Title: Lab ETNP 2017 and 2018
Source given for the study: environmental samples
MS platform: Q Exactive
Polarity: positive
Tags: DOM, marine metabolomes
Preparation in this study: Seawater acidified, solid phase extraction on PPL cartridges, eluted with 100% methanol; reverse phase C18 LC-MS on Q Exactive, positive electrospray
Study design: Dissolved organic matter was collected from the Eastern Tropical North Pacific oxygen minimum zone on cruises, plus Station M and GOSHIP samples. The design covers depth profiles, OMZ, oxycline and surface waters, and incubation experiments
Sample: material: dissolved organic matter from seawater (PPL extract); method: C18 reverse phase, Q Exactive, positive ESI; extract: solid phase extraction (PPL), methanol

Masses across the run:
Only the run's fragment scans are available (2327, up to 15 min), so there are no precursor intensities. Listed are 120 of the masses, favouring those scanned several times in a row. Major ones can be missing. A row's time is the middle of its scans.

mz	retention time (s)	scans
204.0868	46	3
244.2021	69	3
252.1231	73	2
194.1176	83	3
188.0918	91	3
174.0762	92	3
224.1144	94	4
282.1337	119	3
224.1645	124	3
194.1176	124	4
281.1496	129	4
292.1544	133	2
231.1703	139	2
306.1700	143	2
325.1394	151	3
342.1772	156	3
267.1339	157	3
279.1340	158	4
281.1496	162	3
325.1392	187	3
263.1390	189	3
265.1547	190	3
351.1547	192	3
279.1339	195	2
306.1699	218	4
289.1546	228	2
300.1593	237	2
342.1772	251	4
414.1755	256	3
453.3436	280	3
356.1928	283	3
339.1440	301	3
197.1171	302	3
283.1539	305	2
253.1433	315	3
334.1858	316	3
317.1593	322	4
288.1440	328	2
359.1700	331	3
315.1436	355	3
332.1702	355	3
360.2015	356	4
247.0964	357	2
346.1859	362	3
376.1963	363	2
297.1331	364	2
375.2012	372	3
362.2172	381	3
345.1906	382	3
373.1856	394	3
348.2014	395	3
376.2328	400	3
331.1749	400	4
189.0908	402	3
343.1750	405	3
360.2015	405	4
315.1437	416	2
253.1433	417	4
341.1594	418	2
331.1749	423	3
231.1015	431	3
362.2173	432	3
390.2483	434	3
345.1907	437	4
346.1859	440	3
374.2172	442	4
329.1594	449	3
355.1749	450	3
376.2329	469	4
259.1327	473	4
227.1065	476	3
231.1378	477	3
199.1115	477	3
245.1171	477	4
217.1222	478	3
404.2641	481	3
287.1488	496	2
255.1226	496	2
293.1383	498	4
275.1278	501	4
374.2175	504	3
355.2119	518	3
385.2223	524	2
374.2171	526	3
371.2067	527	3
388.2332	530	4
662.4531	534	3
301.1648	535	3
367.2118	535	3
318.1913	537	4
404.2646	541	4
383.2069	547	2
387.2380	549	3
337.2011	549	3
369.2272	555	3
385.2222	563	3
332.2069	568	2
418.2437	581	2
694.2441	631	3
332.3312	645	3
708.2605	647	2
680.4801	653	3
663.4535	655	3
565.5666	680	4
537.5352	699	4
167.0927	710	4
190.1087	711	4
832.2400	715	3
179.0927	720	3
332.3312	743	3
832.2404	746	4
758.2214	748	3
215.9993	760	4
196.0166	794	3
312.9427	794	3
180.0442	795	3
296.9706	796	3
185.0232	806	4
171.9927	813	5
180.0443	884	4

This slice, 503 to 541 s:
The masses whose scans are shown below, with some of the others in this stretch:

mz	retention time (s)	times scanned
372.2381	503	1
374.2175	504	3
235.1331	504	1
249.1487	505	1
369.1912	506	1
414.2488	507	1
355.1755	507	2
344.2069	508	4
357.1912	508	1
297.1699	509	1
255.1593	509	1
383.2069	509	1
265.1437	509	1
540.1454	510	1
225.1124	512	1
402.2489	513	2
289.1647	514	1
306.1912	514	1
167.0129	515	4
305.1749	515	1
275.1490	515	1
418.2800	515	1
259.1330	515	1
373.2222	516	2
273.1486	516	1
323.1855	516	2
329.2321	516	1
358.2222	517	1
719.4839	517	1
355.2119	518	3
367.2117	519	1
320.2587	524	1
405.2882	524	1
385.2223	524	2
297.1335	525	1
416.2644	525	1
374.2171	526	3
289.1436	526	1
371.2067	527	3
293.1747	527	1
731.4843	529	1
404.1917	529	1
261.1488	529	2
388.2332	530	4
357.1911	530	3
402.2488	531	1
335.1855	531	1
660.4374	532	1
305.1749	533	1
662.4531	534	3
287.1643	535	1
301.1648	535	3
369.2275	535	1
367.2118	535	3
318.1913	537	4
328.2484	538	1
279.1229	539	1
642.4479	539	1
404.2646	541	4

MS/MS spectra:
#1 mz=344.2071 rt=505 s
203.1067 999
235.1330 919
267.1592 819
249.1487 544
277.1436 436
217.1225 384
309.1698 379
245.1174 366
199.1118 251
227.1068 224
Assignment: Likely formula C17H26O6 ([M+NH4]+, ion C17H30NO6+). Confidence 1.00.
Peak assignments:
- m/z 309.1698 C17H25O5+
- m/z 277.1436 C16H21O4+
- m/z 267.1592 C15H23O4+
- m/z 249.1487 C15H21O3+
- m/z 245.1174 C15H17O3+
- m/z 235.1330 C14H19O3+
- m/z 227.1068 C15H15O2+
- m/z 217.1225 C14H17O2+
- m/z 199.1118 C14H15O+

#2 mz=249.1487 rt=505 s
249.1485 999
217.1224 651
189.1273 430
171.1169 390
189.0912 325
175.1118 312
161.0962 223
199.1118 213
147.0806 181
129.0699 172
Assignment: The ion is C15H21O3+. Confidence 1.00.
Peak assignments:
- m/z 249.1485 C15H21O3+ precursor
- m/z 217.1224 C14H17O2+
- m/z 199.1118 C14H15O+
- m/z 189.1273 C13H17O+
- m/z 189.0912 C12H13O2+
- m/z 175.1118 C12H15O+
- m/z 171.1169 C13H15+
- m/z 161.0962 C11H13O+
- m/z 147.0806 C10H11O+
- m/z 129.0699 C10H9+

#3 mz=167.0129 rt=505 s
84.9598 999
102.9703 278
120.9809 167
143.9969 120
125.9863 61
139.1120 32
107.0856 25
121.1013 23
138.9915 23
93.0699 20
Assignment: Reads as inorganic or metal-containing ion. Confidence 0.80.

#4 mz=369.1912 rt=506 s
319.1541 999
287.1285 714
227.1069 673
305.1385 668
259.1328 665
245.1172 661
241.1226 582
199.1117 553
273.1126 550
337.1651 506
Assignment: Likely formula C19H28O7 ([M+H]+, ion C19H29O7+). Confidence 0.95.
Peak assignments:
- m/z 337.1651 C18H25O6+
- m/z 319.1541 C18H23O5+
- m/z 305.1385 C17H21O5+
- m/z 287.1285 C17H19O4+
- m/z 273.1126 C16H17O4+
- m/z 259.1328 C16H19O3+
- m/z 241.1226 C16H17O2+
- m/z 199.1117 C14H15O+

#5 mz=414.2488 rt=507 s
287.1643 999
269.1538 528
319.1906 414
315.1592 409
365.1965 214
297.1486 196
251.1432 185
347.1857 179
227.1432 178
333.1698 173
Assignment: Likely formula C21H32O7 ([M+NH4]+, ion C21H36NO7+). Confidence 0.99.
Peak assignments:
- m/z 365.1965 C20H29O6+
- m/z 347.1857 C20H27O5+
- m/z 333.1698 C19H25O5+
- m/z 319.1906 C19H27O4+
- m/z 315.1592 C19H23O4+
- m/z 297.1486 C19H21O3+
- m/z 287.1643 C18H23O3+
- m/z 269.1538 C18H21O2+
- m/z 251.1432 C18H19O+
- m/z 227.1432 C16H19O+

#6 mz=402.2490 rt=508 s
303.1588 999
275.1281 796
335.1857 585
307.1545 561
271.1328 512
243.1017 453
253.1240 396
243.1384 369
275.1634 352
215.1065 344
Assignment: Likely formula C20H32O7 ([M+NH4]+, ion C20H36NO7+). A better scan would help confirm this. Confidence 0.90.
Peak assignments:
- m/z 335.1857 C19H27O5+
- m/z 307.1545 C17H23O5+
- m/z 303.1588 C18H23O4+
- m/z 275.1634 C17H23O3+
- m/z 271.1328 C17H19O3+
- m/z 215.1065 C14H15O2+

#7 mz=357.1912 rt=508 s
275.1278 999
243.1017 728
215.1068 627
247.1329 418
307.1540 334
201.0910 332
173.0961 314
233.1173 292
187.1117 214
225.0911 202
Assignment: Likely formula C18H28O7 ([M+H]+, ion C18H29O7+). Confidence 0.88.
Peak assignments:
- m/z 307.1540 C17H23O5+
- m/z 275.1278 C16H19O4+
- m/z 247.1329 C15H19O3+
- m/z 243.1017 C15H15O3+
- m/z 225.0911 C15H13O2+
- m/z 187.1117 C13H15O+
- m/z 173.0961 C12H13O+

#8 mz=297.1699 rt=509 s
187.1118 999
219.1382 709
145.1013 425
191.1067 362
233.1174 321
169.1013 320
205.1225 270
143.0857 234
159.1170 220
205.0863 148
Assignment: Likely formula C16H24O5 ([M+H]+, ion C16H25O5+). Confidence 0.94.
Peak assignments:
- m/z 233.1174 C14H17O3+
- m/z 219.1382 C14H19O2+
- m/z 205.1225 C13H17O2+
- m/z 191.1067 C12H15O2+
- m/z 187.1118 C13H15O+
- m/z 169.1013 C13H13+
- m/z 159.1170 C12H15+
- m/z 145.1013 C11H13+
- m/z 143.0857 C11H11+

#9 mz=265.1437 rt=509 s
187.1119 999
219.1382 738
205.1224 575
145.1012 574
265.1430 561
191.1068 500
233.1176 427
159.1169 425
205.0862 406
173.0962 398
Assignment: The ion is C15H21O4+. Confidence 1.00.
Peak assignments:
- m/z 265.1430 C15H21O4+ precursor
- m/z 233.1176 C14H17O3+
- m/z 219.1382 C14H19O2+
- m/z 205.1224 C13H17O2+
- m/z 205.0862 C12H13O3+
- m/z 191.1068 C12H15O2+
- m/z 187.1119 C13H15O+
- m/z 173.0962 C12H13O+
- m/z 159.1169 C12H15+
- m/z 145.1012 C11H13+

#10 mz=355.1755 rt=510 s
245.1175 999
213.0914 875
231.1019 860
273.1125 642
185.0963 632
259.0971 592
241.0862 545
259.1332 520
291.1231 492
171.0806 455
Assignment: Likely formula C18H26O7 ([M+H]+, ion C18H27O7+). Confidence 0.93.
Peak assignments:
- m/z 291.1231 C16H19O5+
- m/z 273.1125 C16H17O4+
- m/z 259.1332 C16H19O3+
- m/z 259.0971 C15H15O4+
- m/z 245.1175 C15H17O3+
- m/z 241.0862 C15H13O3+
- m/z 185.0963 C13H13O+
- m/z 171.0806 C12H11O+

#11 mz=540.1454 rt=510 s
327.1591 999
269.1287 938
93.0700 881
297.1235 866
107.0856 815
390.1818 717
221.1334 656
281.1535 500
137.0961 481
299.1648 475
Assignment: Low-mass fragments fit 137.0961 C9H13O+, 107.0856 C8H11+, 93.0700 C7H9+.

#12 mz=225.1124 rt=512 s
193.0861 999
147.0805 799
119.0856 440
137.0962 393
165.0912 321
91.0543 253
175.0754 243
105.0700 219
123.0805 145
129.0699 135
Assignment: The ion is C12H17O4+. Confidence 1.00.
Peak assignments:
- m/z 193.0861 C11H13O3+
- m/z 175.0754 C11H11O2+
- m/z 165.0912 C10H13O2+
- m/z 147.0805 C10H11O+
- m/z 137.0962 C9H13O+
- m/z 129.0699 C10H9+
- m/z 123.0805 C8H11O+
- m/z 119.0856 C9H11+
- m/z 105.0700 C8H9+
- m/z 91.0543 C7H7+

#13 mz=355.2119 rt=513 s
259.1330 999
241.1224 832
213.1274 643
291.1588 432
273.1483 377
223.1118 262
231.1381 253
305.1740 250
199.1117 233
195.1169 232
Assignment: Likely formula C19H30O6 ([M+H]+, ion C19H31O6+). Confidence 0.75.
Peak assignments:
- m/z 305.1740 C18H25O4+
- m/z 291.1588 C17H23O4+
- m/z 273.1483 C17H21O3+
- m/z 259.1330 C16H19O3+
- m/z 241.1224 C16H17O2+
- m/z 223.1118 C16H15O+
- m/z 195.1169 C15H15+

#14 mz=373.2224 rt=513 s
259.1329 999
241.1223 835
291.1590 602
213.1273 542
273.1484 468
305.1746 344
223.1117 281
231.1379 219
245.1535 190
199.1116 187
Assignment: Likely formula C19H32O7 ([M+H]+, ion C19H33O7+). Confidence 0.71.
Peak assignments:
- m/z 305.1746 C18H25O4+
- m/z 291.1590 C17H23O4+
- m/z 273.1484 C17H21O3+
- m/z 259.1329 C16H19O3+
- m/z 245.1535 C16H21O2+
- m/z 241.1223 C16H17O2+
- m/z 199.1116 C14H15O+

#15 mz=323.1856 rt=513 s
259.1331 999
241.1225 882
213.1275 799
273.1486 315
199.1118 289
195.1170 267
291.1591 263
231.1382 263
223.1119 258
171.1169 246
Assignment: Likely formula C18H26O5 ([M+H]+, ion C18H27O5+). Confidence 0.90.
Peak assignments:
- m/z 291.1591 C17H23O4+
- m/z 273.1486 C17H21O3+
- m/z 259.1331 C16H19O3+
- m/z 241.1225 C16H17O2+
- m/z 231.1382 C15H19O2+
- m/z 223.1119 C16H15O+
- m/z 213.1275 C15H17O+
- m/z 195.1170 C15H15+
- m/z 171.1169 C13H15+

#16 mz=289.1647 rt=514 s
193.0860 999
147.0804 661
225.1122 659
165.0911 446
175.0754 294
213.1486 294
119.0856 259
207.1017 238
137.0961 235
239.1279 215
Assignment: [M+H]+ of C14H24O6; a weak lead is trimethyl octane-1,1,8-tricarboxylate, COC(=O)CCCCCCCC(C(=O)OC)C(=O)OC or something close to it. Confidence 0.51.
Peak assignments:
- m/z 239.1279 C13H19O4+
- m/z 225.1122 C12H17O4+
- m/z 213.1486 C12H21O3+
- m/z 207.1017 C12H15O3+
- m/z 193.0860 C11H13O3+
- m/z 175.0754 C11H11O2+
- m/z 147.0804 C10H11O+
- m/z 137.0961 C9H13O+
- m/z 119.0856 C9H11+
Chance of each structure for C14H24O6 [M+H]+:
- trimethyl octane-1,1,8-tricarboxylate, COC(=O)CCCCCCCC(C(=O)OC)C(=O)OC 0.13
- none of these 0.87

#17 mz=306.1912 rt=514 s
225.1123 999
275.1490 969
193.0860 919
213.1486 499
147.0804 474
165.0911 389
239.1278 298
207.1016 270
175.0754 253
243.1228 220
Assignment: Appears at about the same time as scan 16, and together they fit one molecule, C14H24O6, as [M+H]+ there and [M+NH4]+ here. [M+NH4]+ of C14H24O6; a weak lead is trimethyl octane-1,1,8-tricarboxylate, COC(=O)CCCCCCCC(C(=O)OC)C(=O)OC or something close to it. Confidence 0.50.
Peak assignments:
- m/z 275.1490 C13H23O6+
- m/z 243.1228 C12H19O5+
- m/z 239.1278 C13H19O4+
- m/z 225.1123 C12H17O4+
- m/z 213.1486 C12H21O3+
- m/z 207.1016 C12H15O3+
- m/z 193.0860 C11H13O3+
- m/z 175.0754 C11H11O2+
- m/z 165.0911 C10H13O2+
- m/z 147.0804 C10H11O+
Chance of each structure for C14H24O6 [M+NH4]+:
- trimethyl octane-1,1,8-tricarboxylate, COC(=O)CCCCCCCC(C(=O)OC)C(=O)OC 0.16
- none of these 0.84

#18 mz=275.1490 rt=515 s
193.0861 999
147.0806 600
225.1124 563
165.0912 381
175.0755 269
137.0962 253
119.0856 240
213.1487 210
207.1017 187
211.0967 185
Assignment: The ion is C13H23O6+. Confidence 1.00.
Peak assignments:
- m/z 225.1124 C12H17O4+
- m/z 213.1487 C12H21O3+
- m/z 211.0967 C11H15O4+
- m/z 207.1017 C12H15O3+
- m/z 193.0861 C11H13O3+
- m/z 175.0755 C11H11O2+
- m/z 165.0912 C10H13O2+
- m/z 147.0806 C10H11O+
- m/z 137.0962 C9H13O+
- m/z 119.0856 C9H11+

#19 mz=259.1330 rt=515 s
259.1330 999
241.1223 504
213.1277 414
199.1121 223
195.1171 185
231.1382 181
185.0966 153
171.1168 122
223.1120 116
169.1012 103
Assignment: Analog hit: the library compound | C=C1C(=O)OC2C1CCC(C)C(CCC(=O)O)C2(C)O | [M+H-2H2O]+ | delta +12.0000 | +C. (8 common, 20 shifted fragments) Ion formula C16H19O3+. The scaffold is a hypothesis.
Peak assignments:
- m/z 259.1330 C16H19O3+ precursor
- m/z 241.1223 C16H17O2+
- m/z 231.1382 C15H19O2+
- m/z 223.1120 C16H15O+
- m/z 213.1277 C15H17O+
- m/z 199.1121 C14H15O+
- m/z 195.1171 C15H15+
- m/z 185.0966 C13H13O+
- m/z 171.1168 C13H15+
- m/z 169.1012 C13H13+

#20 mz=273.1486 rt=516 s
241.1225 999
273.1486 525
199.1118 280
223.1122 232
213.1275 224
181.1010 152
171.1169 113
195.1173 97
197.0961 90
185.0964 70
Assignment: The ion is C17H21O3+. Confidence 1.00.
Peak assignments:
- m/z 273.1486 C17H21O3+ precursor
- m/z 241.1225 C16H17O2+
- m/z 223.1122 C16H15O+
- m/z 213.1275 C15H17O+
- m/z 199.1118 C14H15O+
- m/z 197.0961 C14H13O+
- m/z 195.1173 C15H15+
- m/z 185.0964 C13H13O+
- m/z 181.1010 C14H13+
- m/z 171.1169 C13H15+

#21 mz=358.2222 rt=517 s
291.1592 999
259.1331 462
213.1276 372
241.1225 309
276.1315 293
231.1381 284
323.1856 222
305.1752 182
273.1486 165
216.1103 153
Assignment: Likely formula C18H28O6 ([M+NH4]+, ion C18H32NO6+). Confidence 0.98.
Peak assignments:
- m/z 323.1856 C18H27O5+
- m/z 305.1752 C18H25O4+
- m/z 291.1592 C17H23O4+
- m/z 273.1486 C17H21O3+
- m/z 259.1331 C16H19O3+
- m/z 241.1225 C16H17O2+
- m/z 231.1381 C15H19O2+
- m/z 213.1276 C15H17O+

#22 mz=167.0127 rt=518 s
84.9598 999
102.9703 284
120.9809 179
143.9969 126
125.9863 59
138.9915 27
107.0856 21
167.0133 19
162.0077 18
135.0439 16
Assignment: Reads as inorganic or metal-containing ion. Confidence 0.80.

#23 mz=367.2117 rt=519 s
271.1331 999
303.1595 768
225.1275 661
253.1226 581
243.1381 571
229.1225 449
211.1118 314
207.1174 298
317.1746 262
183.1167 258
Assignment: Likely formula C20H30O6 ([M+H]+, ion C20H31O6+). Confidence 0.95.
Peak assignments:
- m/z 317.1746 C19H25O4+
- m/z 303.1595 C18H23O4+
- m/z 271.1331 C17H19O3+
- m/z 253.1226 C17H17O2+
- m/z 183.1167 C14H15+

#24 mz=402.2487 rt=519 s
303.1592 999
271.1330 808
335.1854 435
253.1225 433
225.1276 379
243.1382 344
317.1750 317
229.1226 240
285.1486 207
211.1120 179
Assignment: Likely formula C20H32O7 ([M+NH4]+, ion C20H36NO7+). Confidence 0.97.
Peak assignments:
- m/z 335.1854 C19H27O5+
- m/z 317.1750 C19H25O4+
- m/z 303.1592 C18H23O4+
- m/z 285.1486 C18H21O3+
- m/z 271.1330 C17H19O3+
- m/z 211.1120 C15H15O+

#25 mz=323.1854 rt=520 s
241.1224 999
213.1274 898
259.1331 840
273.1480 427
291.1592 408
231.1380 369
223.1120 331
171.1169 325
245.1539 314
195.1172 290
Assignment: Appears at about the same time as scan 21, and together they fit one molecule, C18H28O6, as [M+NH4]+ there and [M+H-H2O]+ here. That would make the ion C18H27O5+.
Peak assignments:
- m/z 291.1592 C17H23O4+
- m/z 273.1480 C17H21O3+
- m/z 259.1331 C16H19O3+
- m/z 245.1539 C16H21O2+
- m/z 241.1224 C16H17O2+
- m/z 231.1380 C15H19O2+
- m/z 223.1120 C16H15O+
- m/z 213.1274 C15H17O+
- m/z 195.1172 C15H15+
- m/z 171.1169 C13H15+

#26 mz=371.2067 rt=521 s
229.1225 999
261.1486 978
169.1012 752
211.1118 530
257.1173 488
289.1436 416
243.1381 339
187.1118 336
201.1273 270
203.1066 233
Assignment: Likely formula C19H30O7 ([M+H]+, ion C19H31O7+). Confidence 0.95.
Peak assignments:
- m/z 289.1436 C17H21O4+
- m/z 261.1486 C16H21O3+
- m/z 257.1173 C16H17O3+
- m/z 243.1381 C16H19O2+
- m/z 203.1066 C13H15O2+
- m/z 201.1273 C14H17O+
- m/z 187.1118 C13H15O+
- m/z 169.1012 C13H13+

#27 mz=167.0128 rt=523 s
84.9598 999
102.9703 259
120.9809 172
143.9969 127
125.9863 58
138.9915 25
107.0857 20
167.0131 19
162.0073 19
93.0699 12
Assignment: Reads as inorganic or metal-containing ion. Confidence 0.80.

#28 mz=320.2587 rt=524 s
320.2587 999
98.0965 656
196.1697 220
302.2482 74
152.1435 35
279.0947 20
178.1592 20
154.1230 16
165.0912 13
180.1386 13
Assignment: Likely formula C20H33NO2 ([M+H]+, ion C20H34NO2+). Confidence 0.73.
Peak assignments:
- m/z 320.2587 C20H34NO2+ precursor
- m/z 302.2482 C20H32NO+
- m/z 196.1697 C12H22NO+
- m/z 152.1435 C10H18N+
- m/z 98.0965 C6H12N+

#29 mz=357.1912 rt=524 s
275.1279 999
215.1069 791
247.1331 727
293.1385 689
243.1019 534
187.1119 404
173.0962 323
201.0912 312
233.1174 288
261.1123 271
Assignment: Likely formula C18H28O7 ([M+H]+, ion C18H29O7+). Confidence 0.88.
Peak assignments:
- m/z 293.1385 C16H21O5+
- m/z 275.1279 C16H19O4+
- m/z 261.1123 C15H17O4+
- m/z 247.1331 C15H19O3+
- m/z 243.1019 C15H15O3+
- m/z 187.1119 C13H15O+
- m/z 173.0962 C12H13O+

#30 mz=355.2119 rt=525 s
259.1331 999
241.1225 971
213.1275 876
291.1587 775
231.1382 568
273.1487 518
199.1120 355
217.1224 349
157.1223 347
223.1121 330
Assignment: Elutes with scan 14, and together they fit one molecule, C19H32O7, as [M+H]+ there and [M+H-H2O]+ here. The ion is then C19H31O6+.
Peak assignments:
- m/z 291.1587 C17H23O4+
- m/z 273.1487 C17H21O3+
- m/z 259.1331 C16H19O3+
- m/z 241.1225 C16H17O2+
- m/z 223.1121 C16H15O+
- m/z 157.1223 C9H17O2+

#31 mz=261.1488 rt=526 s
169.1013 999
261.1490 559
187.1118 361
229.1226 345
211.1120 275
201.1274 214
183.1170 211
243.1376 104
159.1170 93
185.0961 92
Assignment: The ion is C16H21O3+. Confidence 1.00.
Peak assignments:
- m/z 261.1490 C16H21O3+ precursor
- m/z 243.1376 C16H19O2+
- m/z 229.1226 C15H17O2+
- m/z 211.1120 C15H15O+
- m/z 201.1274 C14H17O+
- m/z 187.1118 C13H15O+
- m/z 185.0961 C13H13O+
- m/z 183.1170 C14H15+
- m/z 169.1013 C13H13+
- m/z 159.1170 C12H15+

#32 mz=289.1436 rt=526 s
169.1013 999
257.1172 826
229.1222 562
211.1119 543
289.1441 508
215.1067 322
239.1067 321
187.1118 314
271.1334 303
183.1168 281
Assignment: The ion is C17H21O4+. Confidence 1.00.
Peak assignments:
- m/z 289.1441 C17H21O4+ precursor
- m/z 271.1334 C17H19O3+
- m/z 257.1172 C16H17O3+
- m/z 239.1067 C16H15O2+
- m/z 229.1222 C15H17O2+
- m/z 215.1067 C14H15O2+
- m/z 211.1119 C15H15O+
- m/z 187.1118 C13H15O+
- m/z 183.1168 C14H15+
- m/z 169.1013 C13H13+

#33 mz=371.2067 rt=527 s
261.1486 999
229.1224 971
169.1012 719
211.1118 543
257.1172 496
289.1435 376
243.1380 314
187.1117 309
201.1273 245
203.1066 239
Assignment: Likely formula C19H30O7 ([M+H]+, ion C19H31O7+). Confidence 0.95.
Peak assignments:
- m/z 289.1435 C17H21O4+
- m/z 261.1486 C16H21O3+
- m/z 257.1172 C16H17O3+
- m/z 243.1380 C16H19O2+
- m/z 203.1066 C13H15O2+
- m/z 201.1273 C14H17O+
- m/z 187.1117 C13H15O+
- m/z 169.1012 C13H13+

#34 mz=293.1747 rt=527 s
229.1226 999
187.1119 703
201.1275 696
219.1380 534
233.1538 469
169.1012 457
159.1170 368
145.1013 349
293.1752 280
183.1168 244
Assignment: The ion is C17H25O4+. Confidence 1.00.
Peak assignments:
- m/z 293.1752 C17H25O4+ precursor
- m/z 233.1538 C15H21O2+
- m/z 229.1226 C15H17O2+
- m/z 219.1380 C14H19O2+
- m/z 201.1275 C14H17O+
- m/z 187.1119 C13H15O+
- m/z 183.1168 C14H15+
- m/z 159.1170 C12H15+
- m/z 145.1013 C11H13+

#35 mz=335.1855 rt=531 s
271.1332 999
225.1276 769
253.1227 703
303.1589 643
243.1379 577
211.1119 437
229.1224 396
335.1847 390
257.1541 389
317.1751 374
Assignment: The ion is C19H27O5+. Confidence 1.00.
Peak assignments:
- m/z 335.1847 C19H27O5+ precursor
- m/z 317.1751 C19H25O4+
- m/z 303.1589 C18H23O4+
- m/z 271.1332 C17H19O3+
- m/z 257.1541 C17H21O2+
- m/z 253.1227 C17H17O2+
- m/z 243.1379 C16H19O2+
- m/z 229.1224 C15H17O2+
- m/z 225.1276 C16H17O+

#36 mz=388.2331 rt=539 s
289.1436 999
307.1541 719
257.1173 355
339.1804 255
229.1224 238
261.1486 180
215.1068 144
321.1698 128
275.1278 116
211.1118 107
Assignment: This mass peaks at the same time as that of scan 26, and together they fit one molecule, C19H30O7, as [M+H]+ there and [M+NH4]+ here. So this ion is probably C19H34NO7+.
Peak assignments:
- m/z 339.1804 C18H27O6+
- m/z 321.1698 C18H25O5+
- m/z 307.1541 C17H23O5+
- m/z 289.1436 C17H21O4+
- m/z 275.1278 C16H19O4+
- m/z 261.1486 C16H21O3+
- m/z 257.1173 C16H17O3+
- m/z 211.1118 C15H15O+

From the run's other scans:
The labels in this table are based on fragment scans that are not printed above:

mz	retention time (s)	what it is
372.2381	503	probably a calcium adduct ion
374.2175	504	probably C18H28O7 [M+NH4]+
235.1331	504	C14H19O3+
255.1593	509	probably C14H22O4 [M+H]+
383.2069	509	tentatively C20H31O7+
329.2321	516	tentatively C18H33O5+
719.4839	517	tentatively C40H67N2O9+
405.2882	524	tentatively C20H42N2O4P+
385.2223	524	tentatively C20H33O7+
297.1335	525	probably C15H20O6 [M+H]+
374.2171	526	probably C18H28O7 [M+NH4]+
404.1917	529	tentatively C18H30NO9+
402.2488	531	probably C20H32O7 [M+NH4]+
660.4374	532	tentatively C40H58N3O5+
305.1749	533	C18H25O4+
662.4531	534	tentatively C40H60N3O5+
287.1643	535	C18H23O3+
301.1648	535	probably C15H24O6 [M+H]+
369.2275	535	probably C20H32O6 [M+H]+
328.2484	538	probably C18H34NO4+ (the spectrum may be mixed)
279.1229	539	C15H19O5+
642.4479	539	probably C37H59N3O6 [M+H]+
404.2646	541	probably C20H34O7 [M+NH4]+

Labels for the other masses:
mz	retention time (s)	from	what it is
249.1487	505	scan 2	C15H21O3+
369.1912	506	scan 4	probably C19H28O7 [M+H]+
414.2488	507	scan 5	probably C21H32O7 [M+NH4]+
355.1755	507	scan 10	probably C18H26O7 [M+H]+
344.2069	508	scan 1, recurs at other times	probably C17H26O6 [M+NH4]+ (perhaps background, or a peak's tail)
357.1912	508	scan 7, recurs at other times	probably C18H28O7 [M+H]+ (perhaps background, or a peak's tail)
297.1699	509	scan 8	probably C16H24O5 [M+H]+
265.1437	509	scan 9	C15H21O4+
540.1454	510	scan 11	unknown
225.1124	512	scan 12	C12H17O4+
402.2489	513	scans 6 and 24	probably C20H32O7 [M+NH4]+
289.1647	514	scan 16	tentatively trimethyl octane-1,1,8-tricarboxylate or an isomer, C14H24O6 [M+H]+, usually a lab contaminant
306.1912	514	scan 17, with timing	probably [M+NH4]+ of the molecule that gives 289.1647 (tentatively trimethyl octane-1,1,8-tricarboxylate or an isomer), usually a lab contaminant
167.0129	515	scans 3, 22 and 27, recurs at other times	probably an inorganic or metal-containing ion (perhaps background, or a peak's tail)
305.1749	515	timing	probably [M+H-H2O]+ of the molecule that gives 323.1855 (C18H26O5)
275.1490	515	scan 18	C13H23O6+
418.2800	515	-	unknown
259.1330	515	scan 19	C16H19O3+
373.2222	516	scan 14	probably C19H32O7 [M+H]+
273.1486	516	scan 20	C17H21O3+
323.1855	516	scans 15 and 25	probably C18H26O5 [M+H]+
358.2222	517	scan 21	probably C18H28O6 [M+NH4]+
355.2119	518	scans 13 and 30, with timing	probably [M+H-H2O]+ of the molecule that gives 373.2222 (C19H32O7)
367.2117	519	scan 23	probably C20H30O6 [M+H]+
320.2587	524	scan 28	probably C20H33NO2 [M+H]+
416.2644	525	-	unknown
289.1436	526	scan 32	C17H21O4+
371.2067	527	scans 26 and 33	probably C19H30O7 [M+H]+
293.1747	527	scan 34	C17H25O4+
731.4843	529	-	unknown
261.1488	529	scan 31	C16H21O3+
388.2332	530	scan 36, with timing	probably [M+NH4]+ of the molecule that gives 371.2067 (C19H30O7)
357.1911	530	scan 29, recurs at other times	probably C18H28O7 [M+H]+ (perhaps background, or a peak's tail)
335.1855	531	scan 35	C19H27O5+
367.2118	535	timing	probably [M+H-H2O]+ of the molecule that gives 402.2488 (C20H32O7)
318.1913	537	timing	probably [M+NH4]+ of the molecule that gives 301.1648 (C15H24O6)

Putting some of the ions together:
- At 514 s, 2 masses probably come from one molecule, tentatively trimethyl octane-1,1,8-tricarboxylate or an isomer (C14H24O6), usually a lab contaminant: 289.1647 [M+H]+ and 306.1912 [M+NH4]+.
- At 516 s, 2 masses probably come from one molecule, C19H32O7: 373.2222 [M+H]+ and 355.2119 [M+H-H2O]+.
- At 516 s, 2 masses probably come from one molecule, C18H26O5: 323.1855 [M+H]+ and 305.1749 [M+H-H2O]+.
- At 527 s, 2 masses probably come from one molecule, C19H30O7: 371.2067 [M+H]+ and 388.2332 [M+NH4]+.
- At 531 s, 2 masses probably come from one molecule, C20H32O7: 402.2488 [M+NH4]+ and 367.2118 [M+H-H2O]+.
- At 535 s, 2 masses probably come from one molecule, C15H24O6: 301.1648 [M+H]+ and 318.1913 [M+NH4]+.